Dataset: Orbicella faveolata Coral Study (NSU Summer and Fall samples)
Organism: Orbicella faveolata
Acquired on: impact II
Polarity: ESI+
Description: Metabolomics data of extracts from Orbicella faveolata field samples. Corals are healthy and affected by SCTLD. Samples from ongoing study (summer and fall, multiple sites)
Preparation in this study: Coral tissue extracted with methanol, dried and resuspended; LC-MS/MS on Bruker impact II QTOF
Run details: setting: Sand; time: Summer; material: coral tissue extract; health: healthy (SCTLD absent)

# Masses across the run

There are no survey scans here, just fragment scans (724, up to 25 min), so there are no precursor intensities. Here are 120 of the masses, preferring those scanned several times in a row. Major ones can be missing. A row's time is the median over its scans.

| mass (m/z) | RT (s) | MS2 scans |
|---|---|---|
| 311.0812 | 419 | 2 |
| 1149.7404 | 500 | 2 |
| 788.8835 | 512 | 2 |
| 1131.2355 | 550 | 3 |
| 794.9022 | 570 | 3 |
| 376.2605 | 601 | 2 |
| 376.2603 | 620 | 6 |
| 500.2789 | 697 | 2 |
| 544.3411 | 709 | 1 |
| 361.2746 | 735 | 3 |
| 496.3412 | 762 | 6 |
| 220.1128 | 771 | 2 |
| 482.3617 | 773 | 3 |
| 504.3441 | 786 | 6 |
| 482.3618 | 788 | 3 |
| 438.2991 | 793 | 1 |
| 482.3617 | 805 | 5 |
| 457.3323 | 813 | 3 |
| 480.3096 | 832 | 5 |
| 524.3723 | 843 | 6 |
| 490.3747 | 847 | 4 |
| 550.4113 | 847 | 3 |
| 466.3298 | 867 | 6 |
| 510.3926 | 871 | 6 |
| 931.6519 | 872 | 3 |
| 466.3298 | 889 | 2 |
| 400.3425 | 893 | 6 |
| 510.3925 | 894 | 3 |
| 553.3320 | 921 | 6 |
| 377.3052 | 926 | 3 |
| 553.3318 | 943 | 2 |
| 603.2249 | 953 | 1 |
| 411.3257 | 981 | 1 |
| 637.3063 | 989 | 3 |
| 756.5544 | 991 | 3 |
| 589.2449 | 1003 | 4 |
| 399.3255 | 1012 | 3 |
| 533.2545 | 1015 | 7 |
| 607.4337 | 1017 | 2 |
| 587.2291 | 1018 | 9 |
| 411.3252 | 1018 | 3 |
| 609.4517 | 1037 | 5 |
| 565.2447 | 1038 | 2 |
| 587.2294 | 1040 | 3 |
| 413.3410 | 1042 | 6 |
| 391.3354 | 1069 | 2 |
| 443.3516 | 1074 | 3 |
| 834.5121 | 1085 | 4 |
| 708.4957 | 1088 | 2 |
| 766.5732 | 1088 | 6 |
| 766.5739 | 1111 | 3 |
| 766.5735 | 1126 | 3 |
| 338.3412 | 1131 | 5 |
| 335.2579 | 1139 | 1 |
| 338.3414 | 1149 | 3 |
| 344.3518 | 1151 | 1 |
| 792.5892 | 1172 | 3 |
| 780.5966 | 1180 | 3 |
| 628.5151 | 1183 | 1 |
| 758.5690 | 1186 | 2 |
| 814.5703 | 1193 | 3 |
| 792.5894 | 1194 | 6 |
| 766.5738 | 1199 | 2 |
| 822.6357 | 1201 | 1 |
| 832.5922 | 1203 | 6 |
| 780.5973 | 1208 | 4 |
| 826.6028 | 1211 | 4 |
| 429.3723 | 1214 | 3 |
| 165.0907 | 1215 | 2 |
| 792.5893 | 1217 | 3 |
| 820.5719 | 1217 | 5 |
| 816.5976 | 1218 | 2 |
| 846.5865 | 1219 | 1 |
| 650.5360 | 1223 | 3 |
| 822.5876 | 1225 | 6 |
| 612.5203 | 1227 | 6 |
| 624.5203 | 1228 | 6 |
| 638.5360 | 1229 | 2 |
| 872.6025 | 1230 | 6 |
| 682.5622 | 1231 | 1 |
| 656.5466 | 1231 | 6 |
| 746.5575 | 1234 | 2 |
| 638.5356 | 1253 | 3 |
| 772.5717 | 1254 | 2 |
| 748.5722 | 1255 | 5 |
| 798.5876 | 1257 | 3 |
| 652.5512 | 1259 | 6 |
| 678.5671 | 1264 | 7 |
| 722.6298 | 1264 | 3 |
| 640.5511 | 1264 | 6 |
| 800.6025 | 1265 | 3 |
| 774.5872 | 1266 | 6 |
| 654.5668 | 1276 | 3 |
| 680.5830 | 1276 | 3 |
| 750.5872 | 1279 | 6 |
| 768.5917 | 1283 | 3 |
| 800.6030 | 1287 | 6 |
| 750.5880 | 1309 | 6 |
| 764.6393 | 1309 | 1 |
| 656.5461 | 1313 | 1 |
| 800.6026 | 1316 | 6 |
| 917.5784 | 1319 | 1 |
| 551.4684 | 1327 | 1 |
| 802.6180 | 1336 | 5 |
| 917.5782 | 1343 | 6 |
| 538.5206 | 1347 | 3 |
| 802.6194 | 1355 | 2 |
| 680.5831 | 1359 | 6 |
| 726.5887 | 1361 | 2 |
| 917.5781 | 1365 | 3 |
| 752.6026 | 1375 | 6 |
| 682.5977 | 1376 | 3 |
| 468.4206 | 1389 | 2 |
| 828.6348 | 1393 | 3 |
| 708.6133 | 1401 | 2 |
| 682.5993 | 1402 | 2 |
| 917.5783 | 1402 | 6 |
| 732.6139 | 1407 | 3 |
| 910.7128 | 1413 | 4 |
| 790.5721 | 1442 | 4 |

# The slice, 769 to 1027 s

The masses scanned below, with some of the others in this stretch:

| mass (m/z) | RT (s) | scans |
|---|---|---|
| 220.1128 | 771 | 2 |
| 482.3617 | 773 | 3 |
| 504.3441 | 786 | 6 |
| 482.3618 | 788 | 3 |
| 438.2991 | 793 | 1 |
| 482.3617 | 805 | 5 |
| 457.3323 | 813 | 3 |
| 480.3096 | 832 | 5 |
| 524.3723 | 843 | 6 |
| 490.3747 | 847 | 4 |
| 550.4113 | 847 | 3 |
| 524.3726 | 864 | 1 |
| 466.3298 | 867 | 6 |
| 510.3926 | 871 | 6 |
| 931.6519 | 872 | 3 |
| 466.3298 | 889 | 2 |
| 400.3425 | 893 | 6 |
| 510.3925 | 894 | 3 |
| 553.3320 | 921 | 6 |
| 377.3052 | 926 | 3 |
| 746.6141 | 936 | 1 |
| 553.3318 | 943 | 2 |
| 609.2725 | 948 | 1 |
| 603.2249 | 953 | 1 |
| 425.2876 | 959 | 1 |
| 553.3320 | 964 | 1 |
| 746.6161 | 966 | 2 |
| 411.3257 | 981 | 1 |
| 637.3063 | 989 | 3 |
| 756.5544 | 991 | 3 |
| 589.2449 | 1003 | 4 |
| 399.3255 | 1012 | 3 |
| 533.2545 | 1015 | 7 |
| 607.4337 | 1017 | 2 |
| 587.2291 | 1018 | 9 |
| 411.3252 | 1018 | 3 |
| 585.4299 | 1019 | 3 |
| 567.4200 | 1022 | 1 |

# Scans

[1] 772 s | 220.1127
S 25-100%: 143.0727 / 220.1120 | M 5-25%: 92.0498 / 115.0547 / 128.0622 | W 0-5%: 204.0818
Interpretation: Fragments: 204.0818 C15H10N+, 115.0547 C9H7+, 92.0498 C6H6N+. [M+H]+ of C16H13N, probably N-phenyl-2H-naphthalen-1-imine, C1=Cc2ccccc2C(=Nc2ccccc2)C1. Class: Naphthalenes.
Structure candidates for C16H13N [M+H]+, most likely first:
- N-phenyl-2H-naphthalen-1-imine, C1=Cc2ccccc2C(=Nc2ccccc2)C1 (72%)
- N-phenyl-1H-naphthalen-2-imine, C1=Cc2ccccc2CC1=Nc1ccccc1 (6%)
- not listed (22%)

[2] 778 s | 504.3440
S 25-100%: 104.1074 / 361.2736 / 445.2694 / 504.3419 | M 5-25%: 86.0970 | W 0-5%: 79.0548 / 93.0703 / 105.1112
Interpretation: Precursor loses C3H9N to 445.2694. Fragments: 445.2694 C21H43NaO6P+, 104.1074 C5H14NO+. Tentatively the lipid LPC O-16:0 (C24H52NO6P, [M+Na]+).

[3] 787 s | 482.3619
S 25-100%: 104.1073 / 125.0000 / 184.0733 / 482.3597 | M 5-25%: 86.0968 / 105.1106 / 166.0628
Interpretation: Comes out with scan 2, and together they fit one molecule, C24H52NO6P, as [M+Na]+ there and [M+H]+ here. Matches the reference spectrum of LPC O-16:0: C24H52NO6P, ion [M+H]+. Branching and the place of the chain on the backbone are not determined. Compound class: ether lysophosphatidylcholine.

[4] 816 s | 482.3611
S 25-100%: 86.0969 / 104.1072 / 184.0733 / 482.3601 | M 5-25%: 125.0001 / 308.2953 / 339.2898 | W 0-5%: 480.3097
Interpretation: Probably LPC O-16:0, C24H52NO6P, as [M+H]+.

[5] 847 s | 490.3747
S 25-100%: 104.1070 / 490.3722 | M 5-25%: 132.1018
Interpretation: [M+H]+ of C26H51NO7; probably LDGCC 16:0, CCCCCCCCCCCCCCCC(=O)OCC(O)COC(OCC[N+](C)(C)C)C(=O)[O-] or a near isomer.

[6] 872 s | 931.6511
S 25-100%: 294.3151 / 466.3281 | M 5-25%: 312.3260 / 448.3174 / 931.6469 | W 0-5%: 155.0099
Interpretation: Assigned ions: 466.3281 C23H49NO6P+, 294.3151 C20H40N+. Tentative composition C46H97N2O12P2+.

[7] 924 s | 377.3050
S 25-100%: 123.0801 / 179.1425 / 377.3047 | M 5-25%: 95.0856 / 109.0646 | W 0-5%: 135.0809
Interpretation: C24H41O3+; most likely C24H40O3 as [M+H]+. No structure assigned.
Structure candidates for C24H40O3 [M+H]+, most likely first:
- CCCCCc1oc(C=CCCCCCCCCCCC(=O)O)c(C)c1C (in silico) (14%)
- not listed (86%)

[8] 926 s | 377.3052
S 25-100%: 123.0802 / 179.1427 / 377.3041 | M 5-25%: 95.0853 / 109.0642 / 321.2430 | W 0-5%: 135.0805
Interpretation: Peaks explained: 321.2430 C20H33O3+, 179.1427 C12H19O+, 135.0805 C9H11O+, 123.0802 C8H11O+, 109.0642 C7H9O+, 95.0853 C7H11+. Tentative composition C24H41O3+.

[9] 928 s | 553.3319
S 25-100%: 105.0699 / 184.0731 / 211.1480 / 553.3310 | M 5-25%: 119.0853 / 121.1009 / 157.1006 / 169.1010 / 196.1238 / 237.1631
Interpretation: Small ions: 169.1010 C13H13+, 121.1009 C9H13+, 119.0853 C9H11+, 105.0699 C8H9+. Candidate ion formulas, none certain: C37H45O4+, score 0.53. Top candidate: [M+H]+ of C37H44O4.

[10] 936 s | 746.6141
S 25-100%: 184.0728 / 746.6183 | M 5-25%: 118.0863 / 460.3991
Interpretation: C41H85N3O6P+; most likely C41H81N2O6P as [M+NH4]+. No structure assigned.

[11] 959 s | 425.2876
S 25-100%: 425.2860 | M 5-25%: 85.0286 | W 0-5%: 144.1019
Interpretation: Tentatively Triethylene glycol bis(2-ethylhexanoate), CCCCC(CC)C(=O)OCCOCCOCCOC(=O)C(CC)CCCC or a related isomer (C22H42O6, [M+Na]+). Another ion of the same compound would help confirm this.

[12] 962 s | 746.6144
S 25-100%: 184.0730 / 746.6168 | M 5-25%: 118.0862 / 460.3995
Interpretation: Tentative composition C41H85N3O6P+.

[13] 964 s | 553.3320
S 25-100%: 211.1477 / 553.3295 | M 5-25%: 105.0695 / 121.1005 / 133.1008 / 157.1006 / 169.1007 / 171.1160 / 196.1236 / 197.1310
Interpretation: Candidate ion formulas, none certain: C37H45O4+, score 0.83. Assuming C37H45O4+: assigned product ions: 211.1477 C16H19+, 133.1008 C10H13+, 121.1005 C9H13+.

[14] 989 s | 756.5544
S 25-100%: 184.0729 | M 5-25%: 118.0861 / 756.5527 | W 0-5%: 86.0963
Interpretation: Fragment formulas: 118.0861 C5H12NO2+, 86.0963 C5H12N+. C42H79NO8P+; most likely C42H78NO8P as [M+H]+. No structure assigned. Class: Glycerophospholipids.

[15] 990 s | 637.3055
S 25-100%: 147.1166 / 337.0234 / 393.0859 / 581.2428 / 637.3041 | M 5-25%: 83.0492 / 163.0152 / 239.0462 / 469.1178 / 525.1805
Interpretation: Precursor loses C4H8 to 581.2428. Tentatively CC(C)(C)c1ccc(OP2(=O)OCC3(CO2)COP(=O)(Oc2ccc(C(C)(C)C)cc2C(C)(C)C)OC3)c(C(C)(C)C)c1 (C33H50O8P2, [M+H]+).
Structure candidates for C33H50O8P2 [M+H]+, most likely first:
- CC(C)(C)c1ccc(OP2(=O)OCC3(CO2)COP(=O)(Oc2ccc(C(C)(C)C)cc2C(C)(C)C)OC3)c(C(C)(C)C)c1 (63%)
- not listed (37%)

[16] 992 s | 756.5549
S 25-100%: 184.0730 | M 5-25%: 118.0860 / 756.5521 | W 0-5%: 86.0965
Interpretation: C42H79NO8P+; most likely C42H78NO8P as [M+H]+. No structure assigned. Class: Glycerophospholipids.

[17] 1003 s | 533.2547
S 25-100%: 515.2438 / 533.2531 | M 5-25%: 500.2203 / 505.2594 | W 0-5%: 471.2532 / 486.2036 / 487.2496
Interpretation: Precursor loses H2O to 515.2438, CO to 505.2594. C33H33N4O3+; most likely C33H32N4O3 as [M+H]+. No structure assigned. Class: Tetrapyrroles and derivatives.

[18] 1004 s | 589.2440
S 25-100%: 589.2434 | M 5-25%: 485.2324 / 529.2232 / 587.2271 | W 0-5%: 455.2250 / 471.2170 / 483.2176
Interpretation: Precursor loses C2H4O2 to 529.2232. Tentative composition C35H33N4O5+.

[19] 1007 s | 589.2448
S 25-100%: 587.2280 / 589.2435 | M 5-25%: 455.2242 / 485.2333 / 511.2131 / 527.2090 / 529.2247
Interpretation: Precursor loses C2H4O2 to 529.2247. Assigned ions: 529.2247 C33H29N4O3+, 527.2090 C33H27N4O3+, 511.2131 C33H27N4O2+. Tentative composition C35H33N4O5+.

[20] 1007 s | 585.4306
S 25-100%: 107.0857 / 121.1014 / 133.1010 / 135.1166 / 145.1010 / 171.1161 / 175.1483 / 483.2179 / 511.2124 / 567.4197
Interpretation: Precursor loses H2O to 567.4197. Tentative composition C40H57O3+.

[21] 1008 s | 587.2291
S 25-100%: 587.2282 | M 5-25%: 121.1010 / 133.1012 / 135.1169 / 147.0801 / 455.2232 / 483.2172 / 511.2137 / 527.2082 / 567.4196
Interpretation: Precursor loses C2H4O2 to 527.2082. Tentative composition C25H40NaO14+. A better scan would help confirm this.

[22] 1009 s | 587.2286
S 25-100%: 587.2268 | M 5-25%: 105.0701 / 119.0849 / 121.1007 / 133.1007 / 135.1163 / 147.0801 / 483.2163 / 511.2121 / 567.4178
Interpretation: Tentative composition C25H40NaO14+. A better scan would help confirm this.

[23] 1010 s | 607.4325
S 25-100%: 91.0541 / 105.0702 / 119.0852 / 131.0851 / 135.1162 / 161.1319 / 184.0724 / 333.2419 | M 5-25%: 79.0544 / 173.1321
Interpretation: Small ions: 119.0852 C9H11+, 105.0702 C8H9+, 91.0541 C7H7+, 79.0544 C6H7+. Candidate ion formulas, none certain: C32H64O8P+, score 0.46.

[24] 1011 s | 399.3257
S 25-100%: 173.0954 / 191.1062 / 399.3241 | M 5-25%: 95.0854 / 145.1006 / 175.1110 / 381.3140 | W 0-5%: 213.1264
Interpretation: C27H43O2+; most likely C27H42O2 as [M+H]+. No structure assigned. Class: Steroids and steroid derivatives.
Structure candidates for C27H42O2 [M+H]+, most likely first:
- CC(C)CCCC(C)C1CCC2C3=C(CCC21C)C1(C)CCC(O)CC1=CC3=O (44%)
- CC1=C(C=CC2=CCCC3(C)C2CCC3C(C)CCCC(C)C)CC(O)CC1=O (6%)
- not listed (50%)

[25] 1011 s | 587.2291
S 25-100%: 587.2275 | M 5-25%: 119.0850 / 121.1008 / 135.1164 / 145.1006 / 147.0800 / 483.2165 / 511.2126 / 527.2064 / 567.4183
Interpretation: Precursor loses C2H4O2 to 527.2064. Tentative composition C25H40NaO14+. A better scan would help confirm this.

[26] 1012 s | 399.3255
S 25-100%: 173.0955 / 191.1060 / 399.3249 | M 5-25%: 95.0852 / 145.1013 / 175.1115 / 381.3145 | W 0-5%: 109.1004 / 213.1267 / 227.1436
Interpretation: C27H43O2+; most likely C27H42O2 as [M+H]+. No structure assigned. Class: Steroids and steroid derivatives.
Structure candidates for C27H42O2 [M+H]+, most likely first:
- CC(C)CCCC(C)C1CCC2C3=C(CCC21C)C1(C)CCC(O)CC1=CC3=O (44%)
- CC1=C(C=CC2=CCCC3(C)C2CCC3C(C)CCCC(C)C)CC(O)CC1=O (6%)
- not listed (50%)

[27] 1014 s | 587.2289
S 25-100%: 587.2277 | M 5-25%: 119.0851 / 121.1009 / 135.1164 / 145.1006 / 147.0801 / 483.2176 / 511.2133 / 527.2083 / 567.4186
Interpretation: Precursor loses C2H4O2 to 527.2083. Tentative composition C25H40NaO14+. A better scan would help confirm this.

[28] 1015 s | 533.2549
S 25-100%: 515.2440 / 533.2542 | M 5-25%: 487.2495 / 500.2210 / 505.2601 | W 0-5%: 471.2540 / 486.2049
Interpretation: Precursor loses H2O to 515.2440, CO to 505.2601. Fragments: 515.2440 C33H31N4O2+, 505.2601 C32H33N4O2+, 487.2495 C32H31N4O+, 471.2540 C32H31N4+. C33H33N4O3+; most likely C33H32N4O3 as [M+H]+. No structure assigned. Class: Tetrapyrroles and derivatives.

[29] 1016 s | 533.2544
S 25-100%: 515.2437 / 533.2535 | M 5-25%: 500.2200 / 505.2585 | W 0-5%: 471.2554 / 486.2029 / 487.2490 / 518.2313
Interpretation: Precursor loses H2O to 515.2437, CO to 505.2585. Assigned ions: 515.2437 C33H31N4O2+, 505.2585 C32H33N4O2+, 487.2490 C32H31N4O+. C33H33N4O3+; most likely C33H32N4O3 as [M+H]+. No structure assigned. Class: Tetrapyrroles and derivatives.

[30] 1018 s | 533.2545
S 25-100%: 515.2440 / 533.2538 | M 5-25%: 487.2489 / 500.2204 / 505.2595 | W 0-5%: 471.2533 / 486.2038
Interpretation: Precursor loses H2O to 515.2440, CO to 505.2595. C33H33N4O3+; most likely C33H32N4O3 as [M+H]+. No structure assigned. Class: Tetrapyrroles and derivatives.

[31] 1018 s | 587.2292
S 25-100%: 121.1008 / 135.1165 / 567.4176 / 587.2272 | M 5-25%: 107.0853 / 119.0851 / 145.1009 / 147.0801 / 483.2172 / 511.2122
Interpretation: Tentative composition C35H31N4O5+. A better scan would help confirm this.
Structure candidates for C35H30N4O5 [M+H]+, most likely first:
- C=CC1=C(C)c2cc3[nH]c(c(C=CC(=O)O)c3C)c3c4nc(cc5[nH]c(cc1n2)c(C)c5C=C)C(C)=C4C(=O)C3C(=O)OC (23%)
- not listed (77%)

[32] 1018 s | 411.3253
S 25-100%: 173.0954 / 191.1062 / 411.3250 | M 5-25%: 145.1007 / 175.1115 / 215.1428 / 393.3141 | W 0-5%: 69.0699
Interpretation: Precursor loses H2O to 393.3141. Composition C28H43O2+; not identified further. Class: Steroids and steroid derivatives.
Structure candidates, most likely first:
- Ergosterol peroxide, CC(C)C(C)C=CC(C)C1CCC2C1(C)CCC1C23C=CC2(CC(O)CCC12C)OO3 as [M+H-H2O]+ (26%)
- C=C(CCC(C)C1CCC2C3=C(CCC21C)C1(C)CCC(O)CC1=CC3=O)C(C)C as [M+H]+ (in silico) (12%)
- not listed (62%)

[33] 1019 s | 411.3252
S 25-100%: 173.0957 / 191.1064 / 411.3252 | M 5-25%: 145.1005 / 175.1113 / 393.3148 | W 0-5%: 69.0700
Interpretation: Composition C28H43O2+; not identified further. Class: Steroids and steroid derivatives.

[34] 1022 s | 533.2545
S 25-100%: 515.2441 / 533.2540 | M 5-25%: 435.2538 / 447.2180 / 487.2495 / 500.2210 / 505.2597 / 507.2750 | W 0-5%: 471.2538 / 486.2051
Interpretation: Precursor loses H2O to 515.2441, CO to 505.2597. C33H33N4O3+; most likely C33H32N4O3 as [M+H]+. No structure assigned. Class: Tetrapyrroles and derivatives. A better scan would help confirm this.

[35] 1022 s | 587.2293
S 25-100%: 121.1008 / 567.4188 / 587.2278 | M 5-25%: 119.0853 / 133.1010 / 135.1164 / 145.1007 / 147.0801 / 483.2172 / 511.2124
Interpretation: Tentative composition C35H31N4O5+. A better scan would help confirm this.
Structure candidates for C35H30N4O5 [M+H]+, most likely first:
- C=CC1=C(C)c2cc3[nH]c(c(C=CC(=O)O)c3C)c3c4nc(cc5[nH]c(cc1n2)c(C)c5C=C)C(C)=C4C(=O)C3C(=O)OC (27%)
- not listed (73%)

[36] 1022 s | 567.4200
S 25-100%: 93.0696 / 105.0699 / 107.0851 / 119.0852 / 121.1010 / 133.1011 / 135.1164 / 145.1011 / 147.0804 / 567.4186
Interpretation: Tentative composition C40H55O2+. Class: Prenol lipids.
Structure candidates for C40H54O2 [M+H]+, most likely first:
- Eschscholtzxanthin, CC(C=CC=CC(C)=CC=CC(C)=CC=C1C(C)=CC(O)CC1(C)C)=CC=CC(C)=CC=C1C(C)=CC(O)CC1(C)C (21%)
- CC(C=CC=C(C)C=CC1C(C)=CC=CC1(C)C)=CC=CC=C(C)C=CC=C(C)C(=O)CC1=C(C)CC(O)CC1(C)C (in silico) (3%)
- not listed (76%)

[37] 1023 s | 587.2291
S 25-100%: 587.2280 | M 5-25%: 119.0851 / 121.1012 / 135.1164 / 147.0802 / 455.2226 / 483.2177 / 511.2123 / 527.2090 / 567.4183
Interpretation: Precursor loses C2H4O2 to 527.2090. Tentative composition C35H31N4O5+. A better scan would help confirm this.
Structure candidates for C35H30N4O5 [M+H]+, most likely first:
- C=CC1=C(C)c2cc3[nH]c(c(C=CC(=O)O)c3C)c3c4nc(cc5[nH]c(cc1n2)c(C)c5C=C)C(C)=C4C(=O)C3C(=O)OC (27%)
- not listed (73%)

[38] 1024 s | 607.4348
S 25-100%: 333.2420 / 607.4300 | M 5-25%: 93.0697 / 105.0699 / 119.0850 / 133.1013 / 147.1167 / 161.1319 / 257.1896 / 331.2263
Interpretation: Candidate ion formulas, none certain: C32H64O8P+, score 0.62; C39H59O5+, score 0.19. Top candidate: [M+H]+ of C32H63O8P. Assuming C32H64O8P+: assigned ions: 333.2420 C21H33O3+, 331.2263 C21H31O3+, 161.1319 C12H17+, 133.1013 C10H13+, 119.0850 C9H11+, 93.0697 C7H9+.

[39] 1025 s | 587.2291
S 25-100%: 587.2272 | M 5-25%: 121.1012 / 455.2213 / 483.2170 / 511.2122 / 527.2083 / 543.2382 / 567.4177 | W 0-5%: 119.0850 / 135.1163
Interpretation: Precursor loses CO2 to 543.2382, C2H4O2 to 527.2083. Tentative composition C35H31N4O5+. A better scan would help confirm this.
Structure candidates for C35H30N4O5 [M+H]+, most likely first:
- C=CC1=C(C)c2cc3[nH]c(c(C=CC(=O)O)c3C)c3c4nc(cc5[nH]c(cc1n2)c(C)c5C=C)C(C)=C4C(=O)C3C(=O)OC (27%)
- not listed (73%)

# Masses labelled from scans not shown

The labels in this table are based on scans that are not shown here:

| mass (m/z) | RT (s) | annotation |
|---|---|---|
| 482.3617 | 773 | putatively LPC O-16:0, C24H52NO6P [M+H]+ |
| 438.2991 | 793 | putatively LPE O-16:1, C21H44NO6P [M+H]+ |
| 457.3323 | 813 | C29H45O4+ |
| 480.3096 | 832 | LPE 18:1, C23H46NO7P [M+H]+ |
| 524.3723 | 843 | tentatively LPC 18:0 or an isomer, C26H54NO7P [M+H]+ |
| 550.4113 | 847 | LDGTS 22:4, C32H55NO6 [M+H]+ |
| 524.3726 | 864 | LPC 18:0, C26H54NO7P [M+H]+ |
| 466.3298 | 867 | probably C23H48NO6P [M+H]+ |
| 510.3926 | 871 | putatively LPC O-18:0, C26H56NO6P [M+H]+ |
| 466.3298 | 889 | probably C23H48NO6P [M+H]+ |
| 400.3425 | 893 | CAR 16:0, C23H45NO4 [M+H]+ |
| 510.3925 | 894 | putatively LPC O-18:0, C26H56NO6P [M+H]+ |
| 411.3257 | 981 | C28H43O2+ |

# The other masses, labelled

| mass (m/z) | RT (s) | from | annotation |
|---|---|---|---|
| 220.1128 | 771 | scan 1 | likely N-phenyl-2H-naphthalen-1-imine, C16H13N [M+H]+ |
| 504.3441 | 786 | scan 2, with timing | probably [M+Na]+ of the molecule that gives 482.3618 (putatively LPC O-16:0) |
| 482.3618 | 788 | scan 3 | putatively LPC O-16:0, C24H52NO6P [M+H]+ |
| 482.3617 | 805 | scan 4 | likely LPC O-16:0, C24H52NO6P [M+H]+ |
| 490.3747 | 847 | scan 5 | likely LDGCC 16:0 or an isomer, C26H51NO7 [M+H]+ |
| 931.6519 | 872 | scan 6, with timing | probably [2M+H]+ of the molecule that gives 466.3298 (C23H48NO6P) |
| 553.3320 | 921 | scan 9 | not assigned |
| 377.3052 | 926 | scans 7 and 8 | probably C24H40O3 [M+H]+ |
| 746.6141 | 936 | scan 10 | probably C41H81N2O6P [M+NH4]+ |
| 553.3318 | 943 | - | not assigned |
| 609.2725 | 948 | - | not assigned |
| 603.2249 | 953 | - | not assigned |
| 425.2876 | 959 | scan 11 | tentatively Triethylene glycol bis(2-ethylhexanoate) or an isomer, C22H42O6 [M+Na]+, usually a lab contaminant |
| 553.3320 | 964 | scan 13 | not assigned |
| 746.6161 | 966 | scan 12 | tentatively C41H85N3O6P+ |
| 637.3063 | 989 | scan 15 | tentatively CC(C)(C)c1ccc(OP2(=O)OCC3(CO2)COP(=O)(Oc2ccc(C(C)(C)C)cc2C(C)(C)C)OC3)c(C(C)(C)C)c1, C33H50O8P2 [M+H]+, usually a lab contaminant |
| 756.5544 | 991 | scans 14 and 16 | probably C42H78NO8P [M+H]+ |
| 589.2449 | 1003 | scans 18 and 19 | tentatively C35H33N4O5+ |
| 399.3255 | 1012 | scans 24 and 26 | probably C27H42O2 [M+H]+ |
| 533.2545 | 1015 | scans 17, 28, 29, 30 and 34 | probably C33H32N4O3 [M+H]+ |
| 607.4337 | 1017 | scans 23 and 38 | not assigned |
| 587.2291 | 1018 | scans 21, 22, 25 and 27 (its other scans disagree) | tentatively C25H40NaO14+ |
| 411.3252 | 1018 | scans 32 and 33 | C28H43O2+ |
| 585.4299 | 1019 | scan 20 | tentatively C40H57O3+ |
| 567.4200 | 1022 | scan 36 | tentatively C40H55O2+ |

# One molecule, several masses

- At 788 s, 2 masses probably come from one molecule, putatively LPC O-16:0 (C24H52NO6P): 482.3618 [M+H]+ and 504.3441 [M+Na]+.
- At 867 s, 2 masses probably come from one molecule, C23H48NO6P: 466.3298 [M+H]+ and 931.6519 [2M+H]+.